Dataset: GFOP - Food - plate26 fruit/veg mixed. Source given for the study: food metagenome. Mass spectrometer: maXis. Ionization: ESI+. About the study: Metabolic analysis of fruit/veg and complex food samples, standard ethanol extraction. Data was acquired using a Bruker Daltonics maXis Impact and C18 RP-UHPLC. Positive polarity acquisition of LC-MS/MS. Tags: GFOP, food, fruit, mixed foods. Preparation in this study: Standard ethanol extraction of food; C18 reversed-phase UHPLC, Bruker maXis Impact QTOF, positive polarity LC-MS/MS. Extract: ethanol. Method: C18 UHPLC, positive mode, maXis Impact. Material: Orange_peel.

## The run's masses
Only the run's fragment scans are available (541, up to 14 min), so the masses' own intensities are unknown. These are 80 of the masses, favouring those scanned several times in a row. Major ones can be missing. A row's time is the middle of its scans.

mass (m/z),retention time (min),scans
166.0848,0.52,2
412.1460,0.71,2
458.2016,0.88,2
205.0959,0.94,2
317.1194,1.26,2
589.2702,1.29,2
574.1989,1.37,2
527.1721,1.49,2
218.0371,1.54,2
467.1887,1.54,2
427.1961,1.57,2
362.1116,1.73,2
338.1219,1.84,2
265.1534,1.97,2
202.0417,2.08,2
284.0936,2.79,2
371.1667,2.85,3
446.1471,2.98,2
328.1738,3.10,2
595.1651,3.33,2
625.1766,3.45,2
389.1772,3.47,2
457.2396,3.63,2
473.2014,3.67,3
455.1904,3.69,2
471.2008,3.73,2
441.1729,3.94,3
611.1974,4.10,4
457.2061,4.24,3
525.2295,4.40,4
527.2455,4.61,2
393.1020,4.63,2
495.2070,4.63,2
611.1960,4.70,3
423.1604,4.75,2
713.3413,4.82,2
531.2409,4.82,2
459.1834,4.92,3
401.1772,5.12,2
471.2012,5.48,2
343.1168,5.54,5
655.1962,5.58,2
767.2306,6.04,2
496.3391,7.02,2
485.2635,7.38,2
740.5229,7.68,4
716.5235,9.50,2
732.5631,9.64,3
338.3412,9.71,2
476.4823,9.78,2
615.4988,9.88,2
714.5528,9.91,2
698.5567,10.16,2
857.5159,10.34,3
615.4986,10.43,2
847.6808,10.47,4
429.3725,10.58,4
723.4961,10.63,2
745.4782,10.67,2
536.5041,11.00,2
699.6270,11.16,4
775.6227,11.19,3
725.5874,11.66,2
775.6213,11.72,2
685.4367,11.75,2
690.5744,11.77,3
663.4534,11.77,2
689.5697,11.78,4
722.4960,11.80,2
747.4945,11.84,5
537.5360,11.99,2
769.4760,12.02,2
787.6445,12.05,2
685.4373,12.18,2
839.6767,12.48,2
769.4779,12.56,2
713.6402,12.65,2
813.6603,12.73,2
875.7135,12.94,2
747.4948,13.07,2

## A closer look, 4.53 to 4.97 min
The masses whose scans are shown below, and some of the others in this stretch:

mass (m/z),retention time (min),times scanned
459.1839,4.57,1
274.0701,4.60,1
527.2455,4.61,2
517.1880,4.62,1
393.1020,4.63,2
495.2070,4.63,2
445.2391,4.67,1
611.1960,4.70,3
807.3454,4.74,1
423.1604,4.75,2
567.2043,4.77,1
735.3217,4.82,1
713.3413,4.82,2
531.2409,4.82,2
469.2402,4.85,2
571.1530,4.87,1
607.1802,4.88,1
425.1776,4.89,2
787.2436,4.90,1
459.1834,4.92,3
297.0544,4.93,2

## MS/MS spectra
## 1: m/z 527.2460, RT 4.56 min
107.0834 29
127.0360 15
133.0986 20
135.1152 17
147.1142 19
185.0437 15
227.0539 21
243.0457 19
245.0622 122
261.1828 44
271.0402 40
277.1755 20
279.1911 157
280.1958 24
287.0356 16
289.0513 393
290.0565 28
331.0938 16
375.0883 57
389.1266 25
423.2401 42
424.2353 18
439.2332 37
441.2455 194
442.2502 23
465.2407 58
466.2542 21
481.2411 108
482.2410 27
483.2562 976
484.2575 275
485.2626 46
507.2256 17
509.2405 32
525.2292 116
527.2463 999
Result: Likely formula C24H40O11 ([M+Na]+, ion C24H40NaO11+).
Assigned peaks:
465.2407: C23H38NaO8+ (CH2O3 lost)
481.2411: C23H38NaO9+ (CH2O2 lost)
483.2562: C23H40NaO9+ (CO2 lost)
527.2463: precursor

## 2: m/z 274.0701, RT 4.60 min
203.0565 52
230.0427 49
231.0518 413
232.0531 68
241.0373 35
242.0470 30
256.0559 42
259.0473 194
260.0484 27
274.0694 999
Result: Likely formula C14H11NO5 ([M+H]+, ion C14H12NO5+).
Assigned peaks:
230.0427: C12H8NO4+ (C2H4O lost)
256.0559: C14H10NO4+ (H2O lost)
274.0694: precursor

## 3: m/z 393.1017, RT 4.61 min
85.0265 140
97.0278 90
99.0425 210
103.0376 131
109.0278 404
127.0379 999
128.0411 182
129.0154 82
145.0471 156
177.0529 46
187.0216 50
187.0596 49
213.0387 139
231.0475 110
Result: Composition C15H21O12+; not identified further.
Assigned peaks:
85.0265: C4H5O2+
97.0278: C5H5O2+
99.0425: C5H7O2+
103.0376: C4H7O3+
109.0278: C6H5O2+
127.0379: C6H7O3+
145.0471: C6H9O4+
177.0529: C10H9O3+
187.0216: C7H7O6+
187.0596: C8H11O5+
213.0387: C9H9O6+ (C6H12O6 lost)
231.0475: C9H11O7+ (C6H10O5 lost)

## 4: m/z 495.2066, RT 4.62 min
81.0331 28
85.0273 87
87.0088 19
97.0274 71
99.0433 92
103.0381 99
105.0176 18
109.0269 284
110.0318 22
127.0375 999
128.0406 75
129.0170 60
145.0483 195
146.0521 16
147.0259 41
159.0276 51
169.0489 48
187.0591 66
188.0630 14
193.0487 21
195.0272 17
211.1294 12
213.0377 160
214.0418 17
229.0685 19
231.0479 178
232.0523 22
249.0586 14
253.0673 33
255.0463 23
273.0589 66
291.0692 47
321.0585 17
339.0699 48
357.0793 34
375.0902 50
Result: Likely formula C21H34O13 ([M+H]+, ion C21H35O13+).
Assigned peaks:
85.0273: C4H5O2+
97.0274: C5H5O2+
99.0433: C5H7O2+
103.0381: C4H7O3+
109.0269: C6H5O2+
127.0375: C6H7O3+
129.0170: C5H5O4+
145.0483: C6H9O4+
147.0259: C5H7O5+
159.0276: C6H7O5+
169.0489: C8H9O4+
187.0591: C8H11O5+
213.0377: C9H9O6+
231.0479: C9H11O7+
273.0589: C11H13O8+
291.0692: C11H15O9+

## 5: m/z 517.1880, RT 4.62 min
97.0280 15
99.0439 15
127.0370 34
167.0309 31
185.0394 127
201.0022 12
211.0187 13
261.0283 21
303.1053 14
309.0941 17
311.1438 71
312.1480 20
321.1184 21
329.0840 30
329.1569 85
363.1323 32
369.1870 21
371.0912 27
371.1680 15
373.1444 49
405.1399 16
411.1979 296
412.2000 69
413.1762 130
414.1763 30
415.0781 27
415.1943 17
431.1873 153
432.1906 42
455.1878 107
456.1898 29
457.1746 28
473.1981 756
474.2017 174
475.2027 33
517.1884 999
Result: Elutes with scan 4, and the two masses fit one molecule, C21H34O13, as [M+H]+ there and [M+Na]+ here. The ion is then C21H34NaO13+.
Assigned peaks:
185.0394: C6H10NaO5+
411.1979: C19H32NaO8+ (C2H2O5 lost)
455.1878: C20H32NaO10+ (CH2O3 lost)
473.1981: C20H34NaO11+ (CO2 lost)
517.1884: precursor

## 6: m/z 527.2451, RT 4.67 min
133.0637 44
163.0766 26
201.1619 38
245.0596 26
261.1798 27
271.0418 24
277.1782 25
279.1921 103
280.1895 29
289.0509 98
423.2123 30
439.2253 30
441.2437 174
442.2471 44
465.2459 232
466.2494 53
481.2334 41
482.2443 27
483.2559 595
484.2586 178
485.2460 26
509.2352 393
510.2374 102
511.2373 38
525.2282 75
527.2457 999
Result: Likely formula C24H40O11 ([M+Na]+, ion C24H40NaO11+).
Assigned peaks:
133.0637: C9H9O+
201.1619: C15H21+
261.1798: C15H26NaO2+
277.1782: C17H25O3+
423.2123: C17H36NaO10+ (C7H4O lost)
465.2459: C23H38NaO8+ (CH2O3 lost)
481.2334: C23H38NaO9+ (CH2O2 lost)
483.2559: C23H40NaO9+ (CO2 lost)
509.2352: C24H38NaO10+ (H2O lost)
527.2457: precursor

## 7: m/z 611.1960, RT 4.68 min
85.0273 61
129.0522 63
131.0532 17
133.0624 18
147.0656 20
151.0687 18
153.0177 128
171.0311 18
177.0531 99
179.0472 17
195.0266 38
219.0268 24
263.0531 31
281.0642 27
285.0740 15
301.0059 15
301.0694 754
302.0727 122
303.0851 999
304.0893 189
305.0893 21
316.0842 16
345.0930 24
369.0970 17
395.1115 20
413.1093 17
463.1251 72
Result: C28H34O15, [M+H]+: Hesperidin or an isomer (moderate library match). COc1ccc(C2CC(=O)c3c(O)cc(OC4OC(COC5OC(C)C(O)C(O)C5O)C(O)C(O)C4O)cc3O2)cc1O Could also be Neohesperidin (COc1ccc(C2CC(=O)c3c(O)cc(OC4OC(CO)C(O)C(O)C4OC4OC(C)C(O)C(O)C4O)cc3O2)cc1O).
Assigned peaks:
85.0273: C4H5O2+
129.0522: C6H9O3+
153.0177: C7H5O4+
177.0531: C10H9O3+
195.0266: C9H7O5+
219.0268: C11H7O5+
263.0531: C13H11O6+
281.0642: C13H13O7+
285.0740: C16H13O5+
301.0694: C16H13O6+
303.0851: C16H15O6+
345.0930: C18H17O7+

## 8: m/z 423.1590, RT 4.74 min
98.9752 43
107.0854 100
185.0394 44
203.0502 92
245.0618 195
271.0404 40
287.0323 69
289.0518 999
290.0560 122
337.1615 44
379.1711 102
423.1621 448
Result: Likely formula C19H28O9 ([M+Na]+, ion C19H28NaO9+). Likely class: Prenol lipids.
Assigned peaks:
107.0854: C8H11+
185.0394: C6H10NaO5+
203.0502: C6H12NaO6+
287.0323: C9H12NaO9+ (C10H16 lost)
379.1711: C18H28NaO7+ (CO2 lost)
423.1621: precursor

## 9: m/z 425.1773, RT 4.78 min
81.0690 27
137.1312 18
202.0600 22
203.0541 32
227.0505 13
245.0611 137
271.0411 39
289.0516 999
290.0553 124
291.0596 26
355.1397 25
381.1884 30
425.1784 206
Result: Likely formula C19H30O9 ([M+Na]+, ion C19H30NaO9+).

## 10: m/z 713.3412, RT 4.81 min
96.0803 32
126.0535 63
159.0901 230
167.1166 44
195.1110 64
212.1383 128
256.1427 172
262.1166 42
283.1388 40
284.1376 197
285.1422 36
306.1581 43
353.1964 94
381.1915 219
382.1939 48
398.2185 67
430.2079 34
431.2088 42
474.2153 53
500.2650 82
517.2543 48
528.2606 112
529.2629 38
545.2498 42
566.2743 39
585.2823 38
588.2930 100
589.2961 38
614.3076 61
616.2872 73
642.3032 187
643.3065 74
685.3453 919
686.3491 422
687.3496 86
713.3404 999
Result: Likely formula C37H44N8O7 ([M+H]+, ion C37H45N8O7+).
Assigned peaks:
126.0535: C6H8NO2+
159.0901: C10H11N2+
167.1166: C9H15N2O+
195.1110: C10H15N2O2+
212.1383: C10H18N3O2+
256.1427: C15H18N3O+
262.1166: C13H16N3O3+
284.1376: C16H18N3O2+
306.1581: C19H20N3O+
566.2743: C33H36N5O4+ (C4H9N3O3 lost)
614.3076: C33H40N7O5+ (C4H5NO2 lost)
616.2872: C32H38N7O6+ (C5H7NO lost)
642.3032: C34H40N7O6+ (C3H5NO lost)
685.3453: C36H45N8O6+ (CO lost)
713.3404: precursor
Chance of each structure for C37H44N8O7 [M+H]+:
CC1NC(=O)CNC(=O)CNC(=O)C(Cc2ccccc2)NC(=O)C(Cc2c[nH]c3ccccc23)NC(=O)C2CCCN2C(=O)C2CCCN2C1=O (in silico) (21%)
none of these (79%)

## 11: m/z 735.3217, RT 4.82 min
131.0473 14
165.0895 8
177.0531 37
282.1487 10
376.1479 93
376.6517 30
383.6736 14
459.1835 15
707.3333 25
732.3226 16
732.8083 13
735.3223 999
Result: Comes out with scan 10, and the two masses fit one molecule, C37H44N8O7, as [M+H]+ there and [M+Na]+ here. The ion is then C37H44N8NaO7+.
Assigned peaks:
165.0895: C10H13O2+
177.0531: C10H9O3+
735.3223: precursor

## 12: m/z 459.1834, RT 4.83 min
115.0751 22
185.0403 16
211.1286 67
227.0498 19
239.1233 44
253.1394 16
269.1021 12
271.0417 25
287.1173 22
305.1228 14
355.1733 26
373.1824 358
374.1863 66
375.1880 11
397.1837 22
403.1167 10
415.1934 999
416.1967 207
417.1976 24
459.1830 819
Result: Likely formula C19H32O11 ([M+Na]+, ion C19H32NaO11+).
Assigned peaks:
211.1286: C10H20NaO3+
415.1934: C18H32NaO9+ (CO2 lost)
459.1830: precursor

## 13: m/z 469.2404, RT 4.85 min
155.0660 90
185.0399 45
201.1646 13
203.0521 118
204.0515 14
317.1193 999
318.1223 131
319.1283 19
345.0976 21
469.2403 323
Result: Likely formula C22H38O9 ([M+Na]+, ion C22H38NaO9+).
Assigned peaks:
155.0660: C6H12NaO3+
185.0399: C6H10NaO5+
469.2403: precursor

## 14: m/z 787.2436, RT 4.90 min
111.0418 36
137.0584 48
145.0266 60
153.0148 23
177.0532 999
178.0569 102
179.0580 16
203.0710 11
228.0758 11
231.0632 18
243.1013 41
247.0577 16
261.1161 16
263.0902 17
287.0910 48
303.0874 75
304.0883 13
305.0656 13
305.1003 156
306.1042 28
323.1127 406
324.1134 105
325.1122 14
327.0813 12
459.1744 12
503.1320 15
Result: Composition C38H43O18+; not identified further. Likely class: Flavonoids.
Assigned peaks:
137.0584: C8H9O2+
145.0266: C9H5O2+
177.0532: C10H9O3+
243.1013: C15H15O3+
287.0910: C16H15O5+
303.0874: C9H19O11+
305.1003: C16H17O6+
323.1127: C16H19O7+

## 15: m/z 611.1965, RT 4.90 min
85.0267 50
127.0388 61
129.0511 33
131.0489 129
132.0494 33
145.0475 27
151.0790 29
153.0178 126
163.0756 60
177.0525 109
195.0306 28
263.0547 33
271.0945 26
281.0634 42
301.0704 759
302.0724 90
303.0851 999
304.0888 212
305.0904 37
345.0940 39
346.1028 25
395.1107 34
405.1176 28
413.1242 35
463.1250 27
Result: [M+H]+ of C28H34O15; probably Hesperidin, COc1ccc(C2CC(=O)c3c(O)cc(OC4OC(COC5OC(C)C(O)C(O)C5O)C(O)C(O)C4O)cc3O2)cc1O or a near isomer. Likely class: Flavonoids.
Assigned peaks:
85.0267: C4H5O2+
127.0388: C6H7O3+
131.0489: C9H7O+
153.0178: C7H5O4+
163.0756: C10H11O2+
177.0525: C10H9O3+
281.0634: C13H13O7+
301.0704: C16H13O6+
303.0851: C16H15O6+
Chance of each structure for C28H34O15 [M+H]+:
Hesperidin, COc1ccc(C2CC(=O)c3c(O)cc(OC4OC(COC5OC(C)C(O)C(O)C5O)C(O)C(O)C4O)cc3O2)cc1O (21%)
Neohesperidin, COc1ccc(C2CC(=O)c3c(O)cc(OC4OC(CO)C(O)C(O)C4OC4OC(C)C(O)C(O)C4O)cc3O2)cc1O (11%)
none of these (68%)

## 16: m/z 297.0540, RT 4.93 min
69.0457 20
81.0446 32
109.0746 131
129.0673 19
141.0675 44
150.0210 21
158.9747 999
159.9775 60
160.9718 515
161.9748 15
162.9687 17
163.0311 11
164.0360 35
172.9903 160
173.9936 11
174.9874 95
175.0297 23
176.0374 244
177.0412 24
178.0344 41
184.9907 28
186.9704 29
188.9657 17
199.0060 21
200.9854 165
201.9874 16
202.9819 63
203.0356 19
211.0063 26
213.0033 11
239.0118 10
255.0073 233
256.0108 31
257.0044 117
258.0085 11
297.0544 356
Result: Level 2: imazalil | C14H14Cl2N2O | [M+H]+ | Clc1ccc(C(Cn2ccnc2)OCC=C)c(Cl)c1. Compound class: Benzenoids / Benzene and substituted derivatives.
Assigned peaks:
81.0446: C4H5N2+
109.0746: C6H9N2+ (C8H6Cl2O lost)
129.0673: C10H9+ (C4H6Cl2N2O lost)
141.0675: C11H9+ (C3H6Cl2N2O lost)
158.9747: C7H5Cl2+ (C7H10N2O lost)
172.9903: C8H7Cl2+ (C6H8N2O lost)
175.0297: C11H8Cl+ (C3H7ClN2O lost)
184.9907: C9H7Cl2+ (C5H8N2O lost)
186.9704: C8H5Cl2O+ (C6H10N2 lost)
199.0060: C10H9Cl2+ (C4H6N2O lost)
200.9854: C9H7Cl2O+ (C5H8N2 lost)
211.0063: C11H9Cl2+ (C3H6N2O lost)
255.0073: C11H9Cl2N2O+ (C3H6 lost)
297.0544: precursor

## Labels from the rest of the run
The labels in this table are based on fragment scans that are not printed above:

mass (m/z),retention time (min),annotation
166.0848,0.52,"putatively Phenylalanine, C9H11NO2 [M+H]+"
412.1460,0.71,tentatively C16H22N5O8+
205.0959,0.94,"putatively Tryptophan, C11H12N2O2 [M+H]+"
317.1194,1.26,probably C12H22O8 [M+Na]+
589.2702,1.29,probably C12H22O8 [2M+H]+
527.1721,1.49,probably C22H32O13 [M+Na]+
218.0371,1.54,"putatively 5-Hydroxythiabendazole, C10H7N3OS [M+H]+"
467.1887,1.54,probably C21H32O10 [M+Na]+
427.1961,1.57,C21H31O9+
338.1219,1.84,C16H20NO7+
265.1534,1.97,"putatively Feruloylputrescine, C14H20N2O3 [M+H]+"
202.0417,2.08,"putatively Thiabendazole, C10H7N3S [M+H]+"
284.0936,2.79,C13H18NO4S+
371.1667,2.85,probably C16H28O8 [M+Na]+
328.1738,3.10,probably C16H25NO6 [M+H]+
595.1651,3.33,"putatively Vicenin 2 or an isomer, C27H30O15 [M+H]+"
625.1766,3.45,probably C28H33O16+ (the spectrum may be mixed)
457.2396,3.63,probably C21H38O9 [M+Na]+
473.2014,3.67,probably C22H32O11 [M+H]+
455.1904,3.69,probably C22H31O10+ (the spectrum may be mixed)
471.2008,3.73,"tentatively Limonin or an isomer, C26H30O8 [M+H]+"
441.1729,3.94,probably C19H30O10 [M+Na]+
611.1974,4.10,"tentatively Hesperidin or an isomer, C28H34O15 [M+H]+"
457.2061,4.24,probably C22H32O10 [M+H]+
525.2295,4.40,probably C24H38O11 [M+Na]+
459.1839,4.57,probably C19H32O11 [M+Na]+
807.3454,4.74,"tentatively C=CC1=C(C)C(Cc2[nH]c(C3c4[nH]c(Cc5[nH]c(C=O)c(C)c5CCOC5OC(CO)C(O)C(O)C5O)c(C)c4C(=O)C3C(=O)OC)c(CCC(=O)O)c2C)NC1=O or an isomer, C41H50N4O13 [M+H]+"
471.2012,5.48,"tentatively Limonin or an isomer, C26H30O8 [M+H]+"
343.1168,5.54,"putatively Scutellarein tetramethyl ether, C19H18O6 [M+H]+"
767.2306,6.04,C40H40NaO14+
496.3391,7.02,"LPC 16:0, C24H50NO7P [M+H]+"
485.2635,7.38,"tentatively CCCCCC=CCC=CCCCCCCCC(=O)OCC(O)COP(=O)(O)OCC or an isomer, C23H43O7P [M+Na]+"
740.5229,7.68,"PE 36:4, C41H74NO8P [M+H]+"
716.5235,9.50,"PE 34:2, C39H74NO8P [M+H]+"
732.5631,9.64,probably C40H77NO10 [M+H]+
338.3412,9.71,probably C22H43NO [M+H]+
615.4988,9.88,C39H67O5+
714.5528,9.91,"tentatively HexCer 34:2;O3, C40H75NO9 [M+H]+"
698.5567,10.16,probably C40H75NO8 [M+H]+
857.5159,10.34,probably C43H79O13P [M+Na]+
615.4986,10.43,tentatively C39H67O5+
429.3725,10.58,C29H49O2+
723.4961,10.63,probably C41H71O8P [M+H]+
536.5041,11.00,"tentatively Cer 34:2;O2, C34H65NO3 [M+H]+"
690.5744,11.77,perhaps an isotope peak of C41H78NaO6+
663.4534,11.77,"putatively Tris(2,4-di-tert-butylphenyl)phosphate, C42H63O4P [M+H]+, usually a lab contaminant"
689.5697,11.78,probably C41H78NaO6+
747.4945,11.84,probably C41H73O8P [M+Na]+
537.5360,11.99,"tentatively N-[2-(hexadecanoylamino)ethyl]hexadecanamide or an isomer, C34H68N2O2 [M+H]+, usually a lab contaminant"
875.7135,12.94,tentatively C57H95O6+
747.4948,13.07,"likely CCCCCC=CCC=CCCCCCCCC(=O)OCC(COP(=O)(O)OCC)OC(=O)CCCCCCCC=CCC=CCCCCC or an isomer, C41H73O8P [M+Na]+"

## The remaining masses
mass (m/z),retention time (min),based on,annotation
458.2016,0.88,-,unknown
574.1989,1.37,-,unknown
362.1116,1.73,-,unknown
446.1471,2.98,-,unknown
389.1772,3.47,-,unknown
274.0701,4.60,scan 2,probably C14H11NO5 [M+H]+
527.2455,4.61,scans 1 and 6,probably C24H40O11 [M+Na]+
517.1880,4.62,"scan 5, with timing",probably [M+Na]+ of the molecule that gives 495.2070 (C21H34O13)
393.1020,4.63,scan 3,C15H21O12+
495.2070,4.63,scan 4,probably C21H34O13 [M+H]+
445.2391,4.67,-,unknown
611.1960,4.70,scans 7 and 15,"likely Hesperidin or an isomer, C28H34O15 [M+H]+"
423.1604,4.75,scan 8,probably C19H28O9 [M+Na]+
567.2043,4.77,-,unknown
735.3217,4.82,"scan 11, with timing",probably [M+Na]+ of the molecule that gives 713.3413 (C37H44N8O7)
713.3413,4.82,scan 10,probably C37H44N8O7 [M+H]+
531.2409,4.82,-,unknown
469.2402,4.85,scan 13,probably C22H38O9 [M+Na]+
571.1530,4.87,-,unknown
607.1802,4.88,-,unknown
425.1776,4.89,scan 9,probably C19H30O9 [M+Na]+
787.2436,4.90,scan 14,C38H43O18+
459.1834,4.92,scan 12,probably C19H32O11 [M+Na]+
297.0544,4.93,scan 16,"putatively imazalil, C14H14Cl2N2O [M+H]+"
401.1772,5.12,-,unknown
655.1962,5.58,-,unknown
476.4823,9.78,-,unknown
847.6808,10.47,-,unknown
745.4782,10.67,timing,probably [M+Na]+ of the molecule that gives 723.4961 (C41H71O8P)
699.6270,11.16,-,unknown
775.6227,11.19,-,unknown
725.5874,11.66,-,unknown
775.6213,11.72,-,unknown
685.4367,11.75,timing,"probably [M+Na]+ of the molecule that gives 663.4534 (putatively Tris(2,4-di-tert-butylphenyl)phosphate), usually a lab contaminant"
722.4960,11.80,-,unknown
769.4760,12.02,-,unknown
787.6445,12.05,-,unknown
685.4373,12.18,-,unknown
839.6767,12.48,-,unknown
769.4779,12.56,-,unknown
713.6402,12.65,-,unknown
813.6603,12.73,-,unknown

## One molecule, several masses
- At 4.63 min, 2 masses probably come from one molecule, C21H34O13: 495.2070 [M+H]+ and 517.1880 [M+Na]+.
- At 4.82 min, 2 masses probably come from one molecule, C37H44N8O7: 713.3413 [M+H]+ and 735.3217 [M+Na]+.
- At 10.63 min, 2 masses probably come from one molecule, C41H71O8P: 723.4961 [M+H]+ and 745.4782 [M+Na]+.
- At 11.77 min, 2 masses probably come from one molecule, putatively Tris(2,4-di-tert-butylphenyl)phosphate (C42H63O4P), usually a lab contaminant: 663.4534 [M+H]+ and 685.4367 [M+Na]+.